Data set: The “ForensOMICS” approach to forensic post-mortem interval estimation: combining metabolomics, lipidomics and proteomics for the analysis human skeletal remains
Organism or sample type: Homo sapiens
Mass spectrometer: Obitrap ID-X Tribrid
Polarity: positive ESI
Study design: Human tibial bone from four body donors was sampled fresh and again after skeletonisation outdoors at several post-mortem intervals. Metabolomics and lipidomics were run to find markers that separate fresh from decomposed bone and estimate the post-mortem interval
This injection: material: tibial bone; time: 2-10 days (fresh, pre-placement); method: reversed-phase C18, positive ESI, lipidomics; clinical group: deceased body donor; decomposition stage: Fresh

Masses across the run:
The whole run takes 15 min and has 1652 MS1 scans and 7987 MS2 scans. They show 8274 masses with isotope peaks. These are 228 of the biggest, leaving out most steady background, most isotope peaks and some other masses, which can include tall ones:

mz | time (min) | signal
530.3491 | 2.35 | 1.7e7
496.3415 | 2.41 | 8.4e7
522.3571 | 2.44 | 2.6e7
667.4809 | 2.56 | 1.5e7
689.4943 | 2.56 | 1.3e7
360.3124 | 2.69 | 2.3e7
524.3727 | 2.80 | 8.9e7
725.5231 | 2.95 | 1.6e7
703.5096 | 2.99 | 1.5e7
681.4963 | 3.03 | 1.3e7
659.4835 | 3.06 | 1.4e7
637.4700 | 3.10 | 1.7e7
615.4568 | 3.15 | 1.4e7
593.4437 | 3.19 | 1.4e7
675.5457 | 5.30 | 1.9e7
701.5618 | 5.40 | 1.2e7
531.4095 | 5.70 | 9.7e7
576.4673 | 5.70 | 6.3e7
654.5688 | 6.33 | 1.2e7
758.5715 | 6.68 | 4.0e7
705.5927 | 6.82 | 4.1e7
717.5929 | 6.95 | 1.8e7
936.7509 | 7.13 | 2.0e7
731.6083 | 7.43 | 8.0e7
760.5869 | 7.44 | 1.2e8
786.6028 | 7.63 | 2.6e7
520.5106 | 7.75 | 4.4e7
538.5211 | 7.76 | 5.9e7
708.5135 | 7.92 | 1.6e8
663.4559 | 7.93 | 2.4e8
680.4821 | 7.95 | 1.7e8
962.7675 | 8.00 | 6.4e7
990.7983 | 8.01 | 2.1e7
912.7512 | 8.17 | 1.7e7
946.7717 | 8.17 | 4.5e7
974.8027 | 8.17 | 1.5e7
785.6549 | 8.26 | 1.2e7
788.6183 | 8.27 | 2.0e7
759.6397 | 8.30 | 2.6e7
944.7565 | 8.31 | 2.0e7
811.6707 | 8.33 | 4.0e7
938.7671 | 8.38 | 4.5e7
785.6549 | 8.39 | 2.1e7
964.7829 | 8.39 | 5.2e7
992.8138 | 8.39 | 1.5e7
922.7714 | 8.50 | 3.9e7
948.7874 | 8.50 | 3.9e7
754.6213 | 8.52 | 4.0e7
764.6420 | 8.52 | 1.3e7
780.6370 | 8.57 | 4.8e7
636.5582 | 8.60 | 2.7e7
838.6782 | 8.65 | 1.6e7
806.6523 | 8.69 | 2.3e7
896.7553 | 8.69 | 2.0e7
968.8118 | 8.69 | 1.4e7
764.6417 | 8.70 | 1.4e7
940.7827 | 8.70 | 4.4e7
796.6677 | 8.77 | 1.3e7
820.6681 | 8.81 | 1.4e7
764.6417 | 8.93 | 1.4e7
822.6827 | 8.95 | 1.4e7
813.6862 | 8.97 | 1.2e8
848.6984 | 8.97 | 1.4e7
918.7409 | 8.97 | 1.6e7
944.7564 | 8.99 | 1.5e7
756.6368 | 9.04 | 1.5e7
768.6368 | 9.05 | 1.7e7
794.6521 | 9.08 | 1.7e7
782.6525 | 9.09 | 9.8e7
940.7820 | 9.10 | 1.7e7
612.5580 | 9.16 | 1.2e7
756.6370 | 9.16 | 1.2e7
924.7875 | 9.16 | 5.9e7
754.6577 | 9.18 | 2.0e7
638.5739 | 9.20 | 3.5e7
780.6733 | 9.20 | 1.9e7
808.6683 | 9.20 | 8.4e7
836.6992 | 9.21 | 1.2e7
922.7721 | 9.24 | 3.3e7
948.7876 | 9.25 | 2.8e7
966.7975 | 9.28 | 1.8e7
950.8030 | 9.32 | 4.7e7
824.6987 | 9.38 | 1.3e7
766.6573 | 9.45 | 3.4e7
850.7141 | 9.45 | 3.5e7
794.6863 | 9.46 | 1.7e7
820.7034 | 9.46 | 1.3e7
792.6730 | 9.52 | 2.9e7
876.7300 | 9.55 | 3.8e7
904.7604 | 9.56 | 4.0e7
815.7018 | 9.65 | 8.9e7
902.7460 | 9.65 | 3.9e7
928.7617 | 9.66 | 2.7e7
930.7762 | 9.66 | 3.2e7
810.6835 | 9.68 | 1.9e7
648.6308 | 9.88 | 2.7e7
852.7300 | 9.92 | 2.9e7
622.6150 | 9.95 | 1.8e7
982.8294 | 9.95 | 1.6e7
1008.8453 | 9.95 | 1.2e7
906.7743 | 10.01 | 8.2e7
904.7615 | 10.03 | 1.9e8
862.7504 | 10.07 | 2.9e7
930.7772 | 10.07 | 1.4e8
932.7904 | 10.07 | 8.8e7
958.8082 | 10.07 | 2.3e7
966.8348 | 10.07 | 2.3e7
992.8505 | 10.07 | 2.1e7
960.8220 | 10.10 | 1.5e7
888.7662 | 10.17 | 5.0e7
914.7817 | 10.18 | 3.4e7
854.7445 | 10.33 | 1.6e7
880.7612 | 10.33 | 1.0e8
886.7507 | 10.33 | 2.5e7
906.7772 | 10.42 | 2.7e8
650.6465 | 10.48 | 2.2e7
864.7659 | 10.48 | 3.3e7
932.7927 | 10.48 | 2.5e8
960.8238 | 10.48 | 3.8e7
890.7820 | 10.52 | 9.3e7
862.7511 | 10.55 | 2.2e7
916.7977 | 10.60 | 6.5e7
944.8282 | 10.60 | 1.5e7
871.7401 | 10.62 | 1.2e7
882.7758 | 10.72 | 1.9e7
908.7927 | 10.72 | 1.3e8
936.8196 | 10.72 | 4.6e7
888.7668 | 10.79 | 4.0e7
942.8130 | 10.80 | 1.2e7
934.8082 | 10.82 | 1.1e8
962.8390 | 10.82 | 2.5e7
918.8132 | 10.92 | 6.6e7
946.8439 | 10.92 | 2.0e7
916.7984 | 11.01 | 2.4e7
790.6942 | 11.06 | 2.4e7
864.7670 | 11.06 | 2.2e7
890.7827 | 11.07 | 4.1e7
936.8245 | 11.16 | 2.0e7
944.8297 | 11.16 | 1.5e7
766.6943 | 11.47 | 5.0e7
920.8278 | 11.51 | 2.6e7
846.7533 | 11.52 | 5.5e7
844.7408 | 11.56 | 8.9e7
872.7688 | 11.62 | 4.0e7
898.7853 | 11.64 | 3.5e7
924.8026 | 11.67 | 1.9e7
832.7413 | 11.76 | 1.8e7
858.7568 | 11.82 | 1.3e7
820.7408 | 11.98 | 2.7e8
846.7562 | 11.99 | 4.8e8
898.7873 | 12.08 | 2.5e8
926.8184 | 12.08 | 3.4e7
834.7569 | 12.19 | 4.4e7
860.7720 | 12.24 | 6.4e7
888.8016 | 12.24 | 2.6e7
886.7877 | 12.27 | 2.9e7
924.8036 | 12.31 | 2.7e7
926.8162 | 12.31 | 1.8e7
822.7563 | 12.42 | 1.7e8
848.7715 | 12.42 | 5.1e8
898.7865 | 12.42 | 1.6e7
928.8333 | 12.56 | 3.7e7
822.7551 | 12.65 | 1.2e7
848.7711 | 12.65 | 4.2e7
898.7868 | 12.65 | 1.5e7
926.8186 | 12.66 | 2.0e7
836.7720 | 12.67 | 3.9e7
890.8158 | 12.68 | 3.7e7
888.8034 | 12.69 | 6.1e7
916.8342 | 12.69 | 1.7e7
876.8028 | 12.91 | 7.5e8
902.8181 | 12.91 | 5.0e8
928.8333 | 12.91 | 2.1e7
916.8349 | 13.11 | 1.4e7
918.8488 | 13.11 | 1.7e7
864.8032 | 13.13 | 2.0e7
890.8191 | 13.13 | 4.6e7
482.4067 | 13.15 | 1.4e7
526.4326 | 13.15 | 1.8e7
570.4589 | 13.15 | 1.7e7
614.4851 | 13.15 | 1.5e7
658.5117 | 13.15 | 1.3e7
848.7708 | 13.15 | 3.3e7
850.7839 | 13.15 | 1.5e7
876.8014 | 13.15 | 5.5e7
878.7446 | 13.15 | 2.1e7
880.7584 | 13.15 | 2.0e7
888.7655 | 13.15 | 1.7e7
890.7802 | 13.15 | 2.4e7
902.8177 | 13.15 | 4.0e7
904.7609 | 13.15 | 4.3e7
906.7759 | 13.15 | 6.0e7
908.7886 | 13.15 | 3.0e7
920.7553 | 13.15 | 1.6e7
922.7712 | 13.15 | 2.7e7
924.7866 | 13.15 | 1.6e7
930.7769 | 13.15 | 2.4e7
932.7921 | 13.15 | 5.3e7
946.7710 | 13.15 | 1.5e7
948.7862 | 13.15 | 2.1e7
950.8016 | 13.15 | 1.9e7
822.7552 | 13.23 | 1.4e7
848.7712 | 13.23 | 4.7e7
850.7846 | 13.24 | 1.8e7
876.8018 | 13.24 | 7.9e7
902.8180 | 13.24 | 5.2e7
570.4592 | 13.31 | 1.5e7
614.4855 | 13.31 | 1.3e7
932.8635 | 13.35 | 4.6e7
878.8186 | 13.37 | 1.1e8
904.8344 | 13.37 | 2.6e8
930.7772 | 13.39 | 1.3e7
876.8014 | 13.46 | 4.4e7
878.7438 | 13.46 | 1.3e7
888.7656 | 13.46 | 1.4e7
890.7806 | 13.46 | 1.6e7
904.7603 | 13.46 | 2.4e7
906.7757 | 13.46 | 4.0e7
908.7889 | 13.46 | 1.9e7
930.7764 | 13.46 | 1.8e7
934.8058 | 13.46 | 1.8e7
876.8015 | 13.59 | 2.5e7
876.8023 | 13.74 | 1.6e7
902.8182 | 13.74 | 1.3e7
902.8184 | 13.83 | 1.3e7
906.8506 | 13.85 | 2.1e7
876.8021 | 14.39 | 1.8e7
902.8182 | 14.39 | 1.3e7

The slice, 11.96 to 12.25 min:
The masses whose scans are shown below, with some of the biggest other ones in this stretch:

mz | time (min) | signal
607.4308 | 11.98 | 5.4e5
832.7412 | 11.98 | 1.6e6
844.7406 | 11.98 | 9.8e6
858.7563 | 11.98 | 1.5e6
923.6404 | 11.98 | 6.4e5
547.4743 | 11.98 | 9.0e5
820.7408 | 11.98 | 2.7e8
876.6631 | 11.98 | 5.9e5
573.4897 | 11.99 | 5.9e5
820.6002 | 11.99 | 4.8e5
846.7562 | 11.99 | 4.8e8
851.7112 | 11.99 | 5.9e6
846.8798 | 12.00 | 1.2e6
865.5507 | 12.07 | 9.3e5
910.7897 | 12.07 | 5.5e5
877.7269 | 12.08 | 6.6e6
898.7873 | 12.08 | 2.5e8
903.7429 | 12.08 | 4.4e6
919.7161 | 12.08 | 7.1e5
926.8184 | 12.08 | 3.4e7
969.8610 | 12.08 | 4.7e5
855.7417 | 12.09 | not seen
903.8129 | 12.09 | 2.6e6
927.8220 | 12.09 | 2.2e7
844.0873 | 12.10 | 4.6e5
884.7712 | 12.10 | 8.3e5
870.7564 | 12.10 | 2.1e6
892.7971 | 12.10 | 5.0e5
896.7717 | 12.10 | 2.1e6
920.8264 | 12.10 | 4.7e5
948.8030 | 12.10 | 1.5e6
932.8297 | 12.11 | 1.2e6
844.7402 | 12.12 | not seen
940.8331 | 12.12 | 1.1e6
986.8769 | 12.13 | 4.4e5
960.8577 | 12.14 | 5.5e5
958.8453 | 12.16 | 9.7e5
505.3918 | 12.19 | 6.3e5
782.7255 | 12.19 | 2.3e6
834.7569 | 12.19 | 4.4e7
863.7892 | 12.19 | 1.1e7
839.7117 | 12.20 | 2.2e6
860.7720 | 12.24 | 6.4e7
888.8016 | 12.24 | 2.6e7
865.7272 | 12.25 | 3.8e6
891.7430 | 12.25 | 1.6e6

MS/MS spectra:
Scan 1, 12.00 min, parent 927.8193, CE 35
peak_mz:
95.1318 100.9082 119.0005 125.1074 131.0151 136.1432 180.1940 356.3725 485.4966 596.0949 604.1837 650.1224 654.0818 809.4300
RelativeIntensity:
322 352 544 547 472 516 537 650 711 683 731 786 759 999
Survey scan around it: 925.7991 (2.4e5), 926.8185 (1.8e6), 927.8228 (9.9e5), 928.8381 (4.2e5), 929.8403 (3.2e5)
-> Ion formula probably C59H108NO6+. What was isolated is the M+1 isotope of that ion.

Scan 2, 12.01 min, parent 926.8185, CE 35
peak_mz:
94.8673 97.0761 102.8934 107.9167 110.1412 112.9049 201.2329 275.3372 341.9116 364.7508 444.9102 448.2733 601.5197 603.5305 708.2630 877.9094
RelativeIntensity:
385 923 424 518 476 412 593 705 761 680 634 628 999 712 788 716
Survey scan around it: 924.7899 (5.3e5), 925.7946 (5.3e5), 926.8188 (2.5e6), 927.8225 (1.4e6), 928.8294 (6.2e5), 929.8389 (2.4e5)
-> Ion formula probably C59H108NO6+.

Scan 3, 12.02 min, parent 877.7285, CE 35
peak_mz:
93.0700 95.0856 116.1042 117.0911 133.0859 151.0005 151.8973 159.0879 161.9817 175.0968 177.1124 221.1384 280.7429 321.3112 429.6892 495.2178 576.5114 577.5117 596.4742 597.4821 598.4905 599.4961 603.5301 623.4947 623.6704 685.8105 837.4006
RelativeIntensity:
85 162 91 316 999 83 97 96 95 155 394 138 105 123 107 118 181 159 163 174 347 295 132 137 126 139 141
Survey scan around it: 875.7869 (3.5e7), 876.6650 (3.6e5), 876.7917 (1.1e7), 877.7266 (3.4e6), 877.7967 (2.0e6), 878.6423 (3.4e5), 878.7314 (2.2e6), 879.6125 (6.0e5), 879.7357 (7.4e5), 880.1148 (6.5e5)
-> Likely formula C55H98O6 ([M+Na]+, ion C55H98NaO6+). A better scan would help confirm this.
Peaks:
  623.6704: C42H87O2+
  603.5301: C37H72NaO4+
  175.0968: C8H15O4+
  151.0005: C5H4NaO4+
  117.0911: C6H13O2+
  95.0856: C7H11+
  93.0700: C7H9+

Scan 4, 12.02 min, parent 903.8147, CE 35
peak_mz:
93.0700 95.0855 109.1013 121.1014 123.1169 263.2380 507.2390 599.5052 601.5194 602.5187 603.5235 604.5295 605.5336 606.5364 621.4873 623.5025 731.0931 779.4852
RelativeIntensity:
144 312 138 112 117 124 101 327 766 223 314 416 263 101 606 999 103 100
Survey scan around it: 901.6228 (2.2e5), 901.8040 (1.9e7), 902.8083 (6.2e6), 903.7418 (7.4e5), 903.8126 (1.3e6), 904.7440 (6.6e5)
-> Small ions: 123.1169 C9H15+, 109.1013 C8H13+, 95.0855 C7H11+, 93.0700 C7H9+.

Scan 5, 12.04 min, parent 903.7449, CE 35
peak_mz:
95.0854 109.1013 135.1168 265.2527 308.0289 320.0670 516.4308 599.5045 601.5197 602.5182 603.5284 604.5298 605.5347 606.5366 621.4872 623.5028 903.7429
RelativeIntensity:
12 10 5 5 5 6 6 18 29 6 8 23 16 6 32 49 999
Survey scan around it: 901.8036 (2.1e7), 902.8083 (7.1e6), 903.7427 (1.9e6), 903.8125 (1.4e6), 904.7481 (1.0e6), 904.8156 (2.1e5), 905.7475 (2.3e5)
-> Likely formula C57H100O6 ([M+Na]+, ion C57H100NaO6+).
Peaks:
  903.7429: precursor
  599.5045: C39H67O4+
  516.4308: C35H57NaO+•
  265.2527: C18H33O+
  109.1013: C8H13+
  95.0854: C7H11+

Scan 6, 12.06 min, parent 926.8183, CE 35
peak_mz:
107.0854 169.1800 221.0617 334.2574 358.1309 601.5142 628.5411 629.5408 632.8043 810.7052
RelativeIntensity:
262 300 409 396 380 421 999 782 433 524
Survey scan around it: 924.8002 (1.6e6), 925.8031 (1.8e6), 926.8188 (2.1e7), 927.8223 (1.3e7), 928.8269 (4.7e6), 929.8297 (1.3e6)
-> Ion formula C59H108NO6+; adduct and structure open.

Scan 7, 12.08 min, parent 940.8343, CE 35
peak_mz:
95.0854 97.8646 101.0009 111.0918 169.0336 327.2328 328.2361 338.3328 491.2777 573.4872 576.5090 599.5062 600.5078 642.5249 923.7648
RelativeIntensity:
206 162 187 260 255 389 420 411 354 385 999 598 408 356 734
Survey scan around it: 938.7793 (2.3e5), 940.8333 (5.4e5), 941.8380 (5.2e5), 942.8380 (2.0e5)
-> Ion formula probably C60H110NO6+.

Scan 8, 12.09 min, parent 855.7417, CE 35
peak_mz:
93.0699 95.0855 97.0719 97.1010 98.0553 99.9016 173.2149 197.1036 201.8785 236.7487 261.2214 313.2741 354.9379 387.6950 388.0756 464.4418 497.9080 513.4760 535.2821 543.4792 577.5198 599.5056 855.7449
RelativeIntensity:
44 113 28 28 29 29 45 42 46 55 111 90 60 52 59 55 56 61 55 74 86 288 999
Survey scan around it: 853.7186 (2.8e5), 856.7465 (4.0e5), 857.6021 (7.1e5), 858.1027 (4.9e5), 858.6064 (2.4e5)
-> Ion formula probably C55H99O6+.
Peaks:
  855.7449: precursor
  599.5056: C39H67O4+
  577.5198: C37H69O4+
  543.4792: C36H63O3+
  313.2741: C19H37O3+
  261.2214: C18H29O+
  97.1010: C7H13+
  95.0855: C7H11+
  93.0699: C7H9+

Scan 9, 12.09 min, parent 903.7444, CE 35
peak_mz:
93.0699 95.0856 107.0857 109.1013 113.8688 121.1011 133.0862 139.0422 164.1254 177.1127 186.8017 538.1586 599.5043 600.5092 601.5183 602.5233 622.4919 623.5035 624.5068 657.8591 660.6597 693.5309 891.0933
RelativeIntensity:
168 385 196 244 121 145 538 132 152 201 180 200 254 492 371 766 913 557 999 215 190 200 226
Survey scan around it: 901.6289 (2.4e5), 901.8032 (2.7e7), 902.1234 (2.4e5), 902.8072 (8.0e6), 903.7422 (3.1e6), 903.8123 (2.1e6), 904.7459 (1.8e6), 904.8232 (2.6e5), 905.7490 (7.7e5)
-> Likely formula C57H100O6 ([M+Na]+, ion C57H100NaO6+).
Peaks:
  660.6597: C48H84+•
  624.5068: C39H69NaO4+•
  622.4919: C39H67NaO4+•
  599.5043: C39H67O4+
  109.1013: C8H13+
  107.0857: C8H11+
  95.0856: C7H11+
  93.0699: C7H9+

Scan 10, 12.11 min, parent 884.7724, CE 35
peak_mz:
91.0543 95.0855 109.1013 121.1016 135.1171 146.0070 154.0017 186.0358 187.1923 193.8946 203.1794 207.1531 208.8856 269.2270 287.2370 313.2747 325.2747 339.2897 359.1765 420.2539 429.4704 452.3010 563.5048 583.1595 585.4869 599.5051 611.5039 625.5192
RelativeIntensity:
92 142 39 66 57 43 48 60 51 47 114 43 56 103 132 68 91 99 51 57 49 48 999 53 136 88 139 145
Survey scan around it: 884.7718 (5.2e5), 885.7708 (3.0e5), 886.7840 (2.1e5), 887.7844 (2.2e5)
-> Likely formula C56H98O6 ([M+NH4]+, ion C56H102NO6+). Class: Glycerolipids.
Peaks:
  625.5192: C41H69O4+
  611.5039: C40H67O4+
  599.5051: C39H67O4+
  585.4869: C38H65O4+
  563.5048: C36H67O4+
  452.3010: C25H42NO6+
  339.2897: C21H39O3+
  325.2747: C20H37O3+
  313.2747: C19H37O3+
  287.2370: C20H31O+
  269.2270: C20H29+
  203.1794: C15H23+
  95.0855: C7H11+
  91.0543: C7H7+

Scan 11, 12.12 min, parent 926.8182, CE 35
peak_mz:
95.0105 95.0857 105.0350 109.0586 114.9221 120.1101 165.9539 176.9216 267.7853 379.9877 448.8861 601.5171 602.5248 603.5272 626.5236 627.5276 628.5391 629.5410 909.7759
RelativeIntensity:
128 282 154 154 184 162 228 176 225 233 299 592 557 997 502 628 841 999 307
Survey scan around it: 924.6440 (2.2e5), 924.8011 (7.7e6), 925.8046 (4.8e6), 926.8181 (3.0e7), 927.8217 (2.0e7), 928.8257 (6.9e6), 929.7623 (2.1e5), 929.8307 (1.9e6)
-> Ion formula C59H108NO6+; adduct and structure open.

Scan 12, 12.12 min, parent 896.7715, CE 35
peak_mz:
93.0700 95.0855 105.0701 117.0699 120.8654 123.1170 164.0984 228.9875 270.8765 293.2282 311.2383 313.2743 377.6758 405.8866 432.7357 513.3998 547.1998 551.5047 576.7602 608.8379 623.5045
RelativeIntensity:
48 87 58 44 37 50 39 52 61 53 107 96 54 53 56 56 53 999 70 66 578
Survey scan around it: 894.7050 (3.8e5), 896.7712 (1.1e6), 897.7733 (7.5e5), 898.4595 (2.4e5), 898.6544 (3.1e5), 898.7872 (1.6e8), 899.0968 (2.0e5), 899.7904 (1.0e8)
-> [M+NH4]+ of TG 54:6, C57H98O6 (rule-based lipid annotation). Sum composition; the individual chains are not resolved.
Peaks:
  623.5045: C41H67O4+
  551.5047: C35H67O4+
  313.2743: C19H37O3+
  311.2383: C22H31O+
  123.1170: C9H15+
  117.0699: C9H9+
  105.0701: C8H9+
  95.0855: C7H11+
  93.0700: C7H9+

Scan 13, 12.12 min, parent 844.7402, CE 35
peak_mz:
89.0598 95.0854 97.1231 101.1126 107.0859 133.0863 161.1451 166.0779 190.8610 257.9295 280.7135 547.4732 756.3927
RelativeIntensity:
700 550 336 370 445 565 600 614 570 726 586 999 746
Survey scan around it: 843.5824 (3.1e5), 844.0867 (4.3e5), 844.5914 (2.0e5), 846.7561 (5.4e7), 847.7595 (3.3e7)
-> Ion formula probably C53H98NO6+.

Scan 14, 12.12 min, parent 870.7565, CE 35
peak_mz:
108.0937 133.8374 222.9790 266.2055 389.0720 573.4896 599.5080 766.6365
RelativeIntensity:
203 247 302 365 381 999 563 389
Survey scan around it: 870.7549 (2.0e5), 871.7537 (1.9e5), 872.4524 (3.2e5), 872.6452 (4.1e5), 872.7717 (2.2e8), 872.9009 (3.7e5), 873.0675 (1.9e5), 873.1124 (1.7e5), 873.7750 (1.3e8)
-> Level 3: TG 52:5 | C55H96O6 | [M+NH4]+. Only the total of carbons and double bonds is known.
Peaks:
  573.4896: C37H65O4+

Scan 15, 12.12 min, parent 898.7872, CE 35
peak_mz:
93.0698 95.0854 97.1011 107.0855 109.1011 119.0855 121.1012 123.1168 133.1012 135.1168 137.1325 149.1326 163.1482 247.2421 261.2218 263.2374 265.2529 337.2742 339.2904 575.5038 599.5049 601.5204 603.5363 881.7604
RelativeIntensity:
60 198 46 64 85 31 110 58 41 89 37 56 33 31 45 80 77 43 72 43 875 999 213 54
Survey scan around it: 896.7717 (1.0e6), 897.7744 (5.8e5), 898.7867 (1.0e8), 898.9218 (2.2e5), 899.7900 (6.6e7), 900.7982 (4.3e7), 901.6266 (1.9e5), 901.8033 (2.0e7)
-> Comes out with scan 5, and together they fit one molecule, C57H100O6, as [M+Na]+ there and [M+NH4]+ here. Lipid: TG 54:5 (C57H100O6, [M+NH4]+).
Peaks:
  881.7604: C57H101O6+
  603.5363: C39H71O4+
  601.5204: C39H69O4+
  599.5049: C39H67O4+
  575.5038: C37H67O4+
  339.2904: C21H39O3+
  337.2742: C21H37O3+
  265.2529: C18H33O+
  263.2374: C18H31O+
  261.2218: C18H29O+
  149.1326: C11H17+
  133.1012: C10H13+
  123.1168: C9H15+
  109.1011: C8H13+
  107.0855: C8H11+
  97.1011: C7H13+
  95.0854: C7H11+
  93.0698: C7H9+

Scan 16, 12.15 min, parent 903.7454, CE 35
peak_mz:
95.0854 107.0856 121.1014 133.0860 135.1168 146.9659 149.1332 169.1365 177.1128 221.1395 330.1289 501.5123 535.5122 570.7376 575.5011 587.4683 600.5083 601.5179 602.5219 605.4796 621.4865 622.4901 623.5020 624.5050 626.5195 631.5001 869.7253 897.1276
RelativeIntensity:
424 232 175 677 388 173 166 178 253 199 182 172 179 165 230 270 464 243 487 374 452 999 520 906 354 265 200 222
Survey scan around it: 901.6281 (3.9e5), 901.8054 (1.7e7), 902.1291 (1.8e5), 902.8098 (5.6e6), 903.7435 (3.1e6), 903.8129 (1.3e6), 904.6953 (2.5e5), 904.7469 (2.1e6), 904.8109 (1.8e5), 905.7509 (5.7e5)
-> Comes out with scan 15, and the two masses fit one molecule, C57H100O6, as [M+NH4]+ there and [M+Na]+ here. The ion is then C57H100NaO6+.
Peaks:
  605.4796: C37H65O6+
  587.4683: C37H63O5+
  575.5011: C35H68NaO4+
  149.1332: C11H17+
  107.0856: C8H11+
  95.0854: C7H11+

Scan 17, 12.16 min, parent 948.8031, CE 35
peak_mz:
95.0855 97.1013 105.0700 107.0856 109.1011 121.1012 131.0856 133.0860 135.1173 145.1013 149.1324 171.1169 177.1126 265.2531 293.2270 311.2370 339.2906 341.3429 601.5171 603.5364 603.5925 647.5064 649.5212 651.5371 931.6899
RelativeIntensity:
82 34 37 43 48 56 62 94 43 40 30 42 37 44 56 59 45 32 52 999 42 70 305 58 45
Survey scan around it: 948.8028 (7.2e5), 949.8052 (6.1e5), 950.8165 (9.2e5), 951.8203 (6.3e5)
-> Likely formula C61H102O6 ([M+NH4]+, ion C61H106NO6+).
Peaks:
  651.5371: C43H71O4+
  649.5212: C43H69O4+
  647.5064: C43H67O4+
  603.5364: C39H71O4+
  601.5171: C39H69O4+
  339.2906: C21H39O3+
  311.2370: C22H31O+
  293.2270: C22H29+
  265.2531: C18H33O+
  171.1169: C13H15+
  145.1013: C11H13+
  131.0856: C10H11+
  109.1011: C8H13+
  107.0856: C8H11+
  95.0855: C7H11+

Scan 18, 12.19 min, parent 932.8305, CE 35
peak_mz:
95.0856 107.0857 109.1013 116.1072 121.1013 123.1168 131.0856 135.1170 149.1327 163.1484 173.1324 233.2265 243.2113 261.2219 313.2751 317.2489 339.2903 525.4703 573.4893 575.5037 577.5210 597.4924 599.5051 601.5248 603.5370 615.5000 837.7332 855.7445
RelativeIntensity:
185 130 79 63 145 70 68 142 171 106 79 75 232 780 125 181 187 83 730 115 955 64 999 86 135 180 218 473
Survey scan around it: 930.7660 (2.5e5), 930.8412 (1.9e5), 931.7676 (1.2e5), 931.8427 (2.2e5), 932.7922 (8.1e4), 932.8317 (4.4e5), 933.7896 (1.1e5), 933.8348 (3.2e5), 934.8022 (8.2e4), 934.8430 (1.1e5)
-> Small ions: 173.1324 C13H17+, 163.1484 C12H19+, 149.1327 C11H17+, 131.0856 C10H11+, 123.1168 C9H15+, 116.1072 C6H14NO+, 109.1013 C8H13+, 107.0857 C8H11+, 95.0856 C7H11+.

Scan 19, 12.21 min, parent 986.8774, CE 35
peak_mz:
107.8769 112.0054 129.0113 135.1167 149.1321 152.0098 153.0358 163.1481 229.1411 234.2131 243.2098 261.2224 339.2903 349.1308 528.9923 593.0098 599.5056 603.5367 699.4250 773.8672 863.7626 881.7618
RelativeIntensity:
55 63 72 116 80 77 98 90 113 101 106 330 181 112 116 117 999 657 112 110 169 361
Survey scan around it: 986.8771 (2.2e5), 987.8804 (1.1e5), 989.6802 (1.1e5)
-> Small ions: 163.1481 C12H19+, 149.1321 C11H17+.

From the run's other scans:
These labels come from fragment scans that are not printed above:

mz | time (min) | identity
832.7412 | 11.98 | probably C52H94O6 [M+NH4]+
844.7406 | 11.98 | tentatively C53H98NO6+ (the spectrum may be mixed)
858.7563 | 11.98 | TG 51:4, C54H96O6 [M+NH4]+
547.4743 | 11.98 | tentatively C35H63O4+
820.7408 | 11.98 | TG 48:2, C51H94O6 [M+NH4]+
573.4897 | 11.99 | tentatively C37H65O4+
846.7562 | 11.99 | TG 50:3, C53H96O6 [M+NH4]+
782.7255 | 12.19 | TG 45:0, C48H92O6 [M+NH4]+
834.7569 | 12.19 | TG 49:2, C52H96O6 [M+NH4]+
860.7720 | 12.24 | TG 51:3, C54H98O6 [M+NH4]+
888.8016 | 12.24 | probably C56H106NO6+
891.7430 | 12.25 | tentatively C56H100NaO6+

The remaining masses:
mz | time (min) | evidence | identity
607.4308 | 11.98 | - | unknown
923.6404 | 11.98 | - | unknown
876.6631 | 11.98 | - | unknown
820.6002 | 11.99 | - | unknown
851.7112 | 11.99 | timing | probably [M+Na]+ of the molecule that gives 846.7562 (TG 50:3)
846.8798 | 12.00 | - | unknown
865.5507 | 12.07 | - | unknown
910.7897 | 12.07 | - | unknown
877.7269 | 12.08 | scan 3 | probably C55H98O6 [M+Na]+
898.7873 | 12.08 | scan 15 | TG 54:5, C57H100O6 [M+NH4]+
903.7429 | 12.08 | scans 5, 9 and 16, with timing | probably [M+Na]+ of the molecule that gives 898.7873 (TG 54:5)
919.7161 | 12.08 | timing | probably [M+K]+ of the molecule that gives 898.7873 (TG 54:5)
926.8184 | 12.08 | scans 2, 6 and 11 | tentatively C59H108NO6+
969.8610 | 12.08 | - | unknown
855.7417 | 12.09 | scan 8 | tentatively C55H99O6+ (not in the survey scan, so doubtful)
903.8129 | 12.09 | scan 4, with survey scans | probably an isotope peak of 898.7873
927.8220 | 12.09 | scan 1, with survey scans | probably an isotope peak of 926.8184
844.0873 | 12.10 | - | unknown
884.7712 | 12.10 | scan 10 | probably C56H98O6 [M+NH4]+
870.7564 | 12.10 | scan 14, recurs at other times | TG 52:5, C55H96O6 [M+NH4]+ (perhaps background, or a peak's tail)
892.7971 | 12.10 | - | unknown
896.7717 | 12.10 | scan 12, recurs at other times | TG 54:6, C57H98O6 [M+NH4]+ (perhaps background, or a peak's tail)
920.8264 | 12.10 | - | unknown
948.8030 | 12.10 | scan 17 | probably C61H102O6 [M+NH4]+
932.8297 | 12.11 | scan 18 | unknown
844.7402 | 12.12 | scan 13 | tentatively C53H98NO6+ (not in the survey scan, so doubtful)
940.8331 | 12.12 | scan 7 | tentatively C60H110NO6+
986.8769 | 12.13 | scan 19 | unknown
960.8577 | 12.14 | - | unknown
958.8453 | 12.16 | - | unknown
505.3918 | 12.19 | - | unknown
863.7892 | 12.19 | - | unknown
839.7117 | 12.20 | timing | probably [M+Na]+ of the molecule that gives 834.7569 (TG 49:2)
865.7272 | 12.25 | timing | probably [M+Na]+ of the molecule that gives 860.7720 (TG 51:3)

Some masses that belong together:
- At 11.99 min, 2 masses probably come from one molecule, TG 50:3 (C53H96O6): 846.7562 [M+NH4]+ and 851.7112 [M+Na]+.
- At 12.08 min, 3 masses probably come from one molecule, TG 54:5 (C57H100O6): 898.7873 [M+NH4]+, 903.7429 [M+Na]+ and 919.7161 [M+K]+.
- At 12.19 min, 2 masses probably come from one molecule, TG 49:2 (C52H96O6): 834.7569 [M+NH4]+ and 839.7117 [M+Na]+.
- At 12.24 min, 2 masses probably come from one molecule, TG 51:3 (C54H98O6): 860.7720 [M+NH4]+ and 865.7272 [M+Na]+.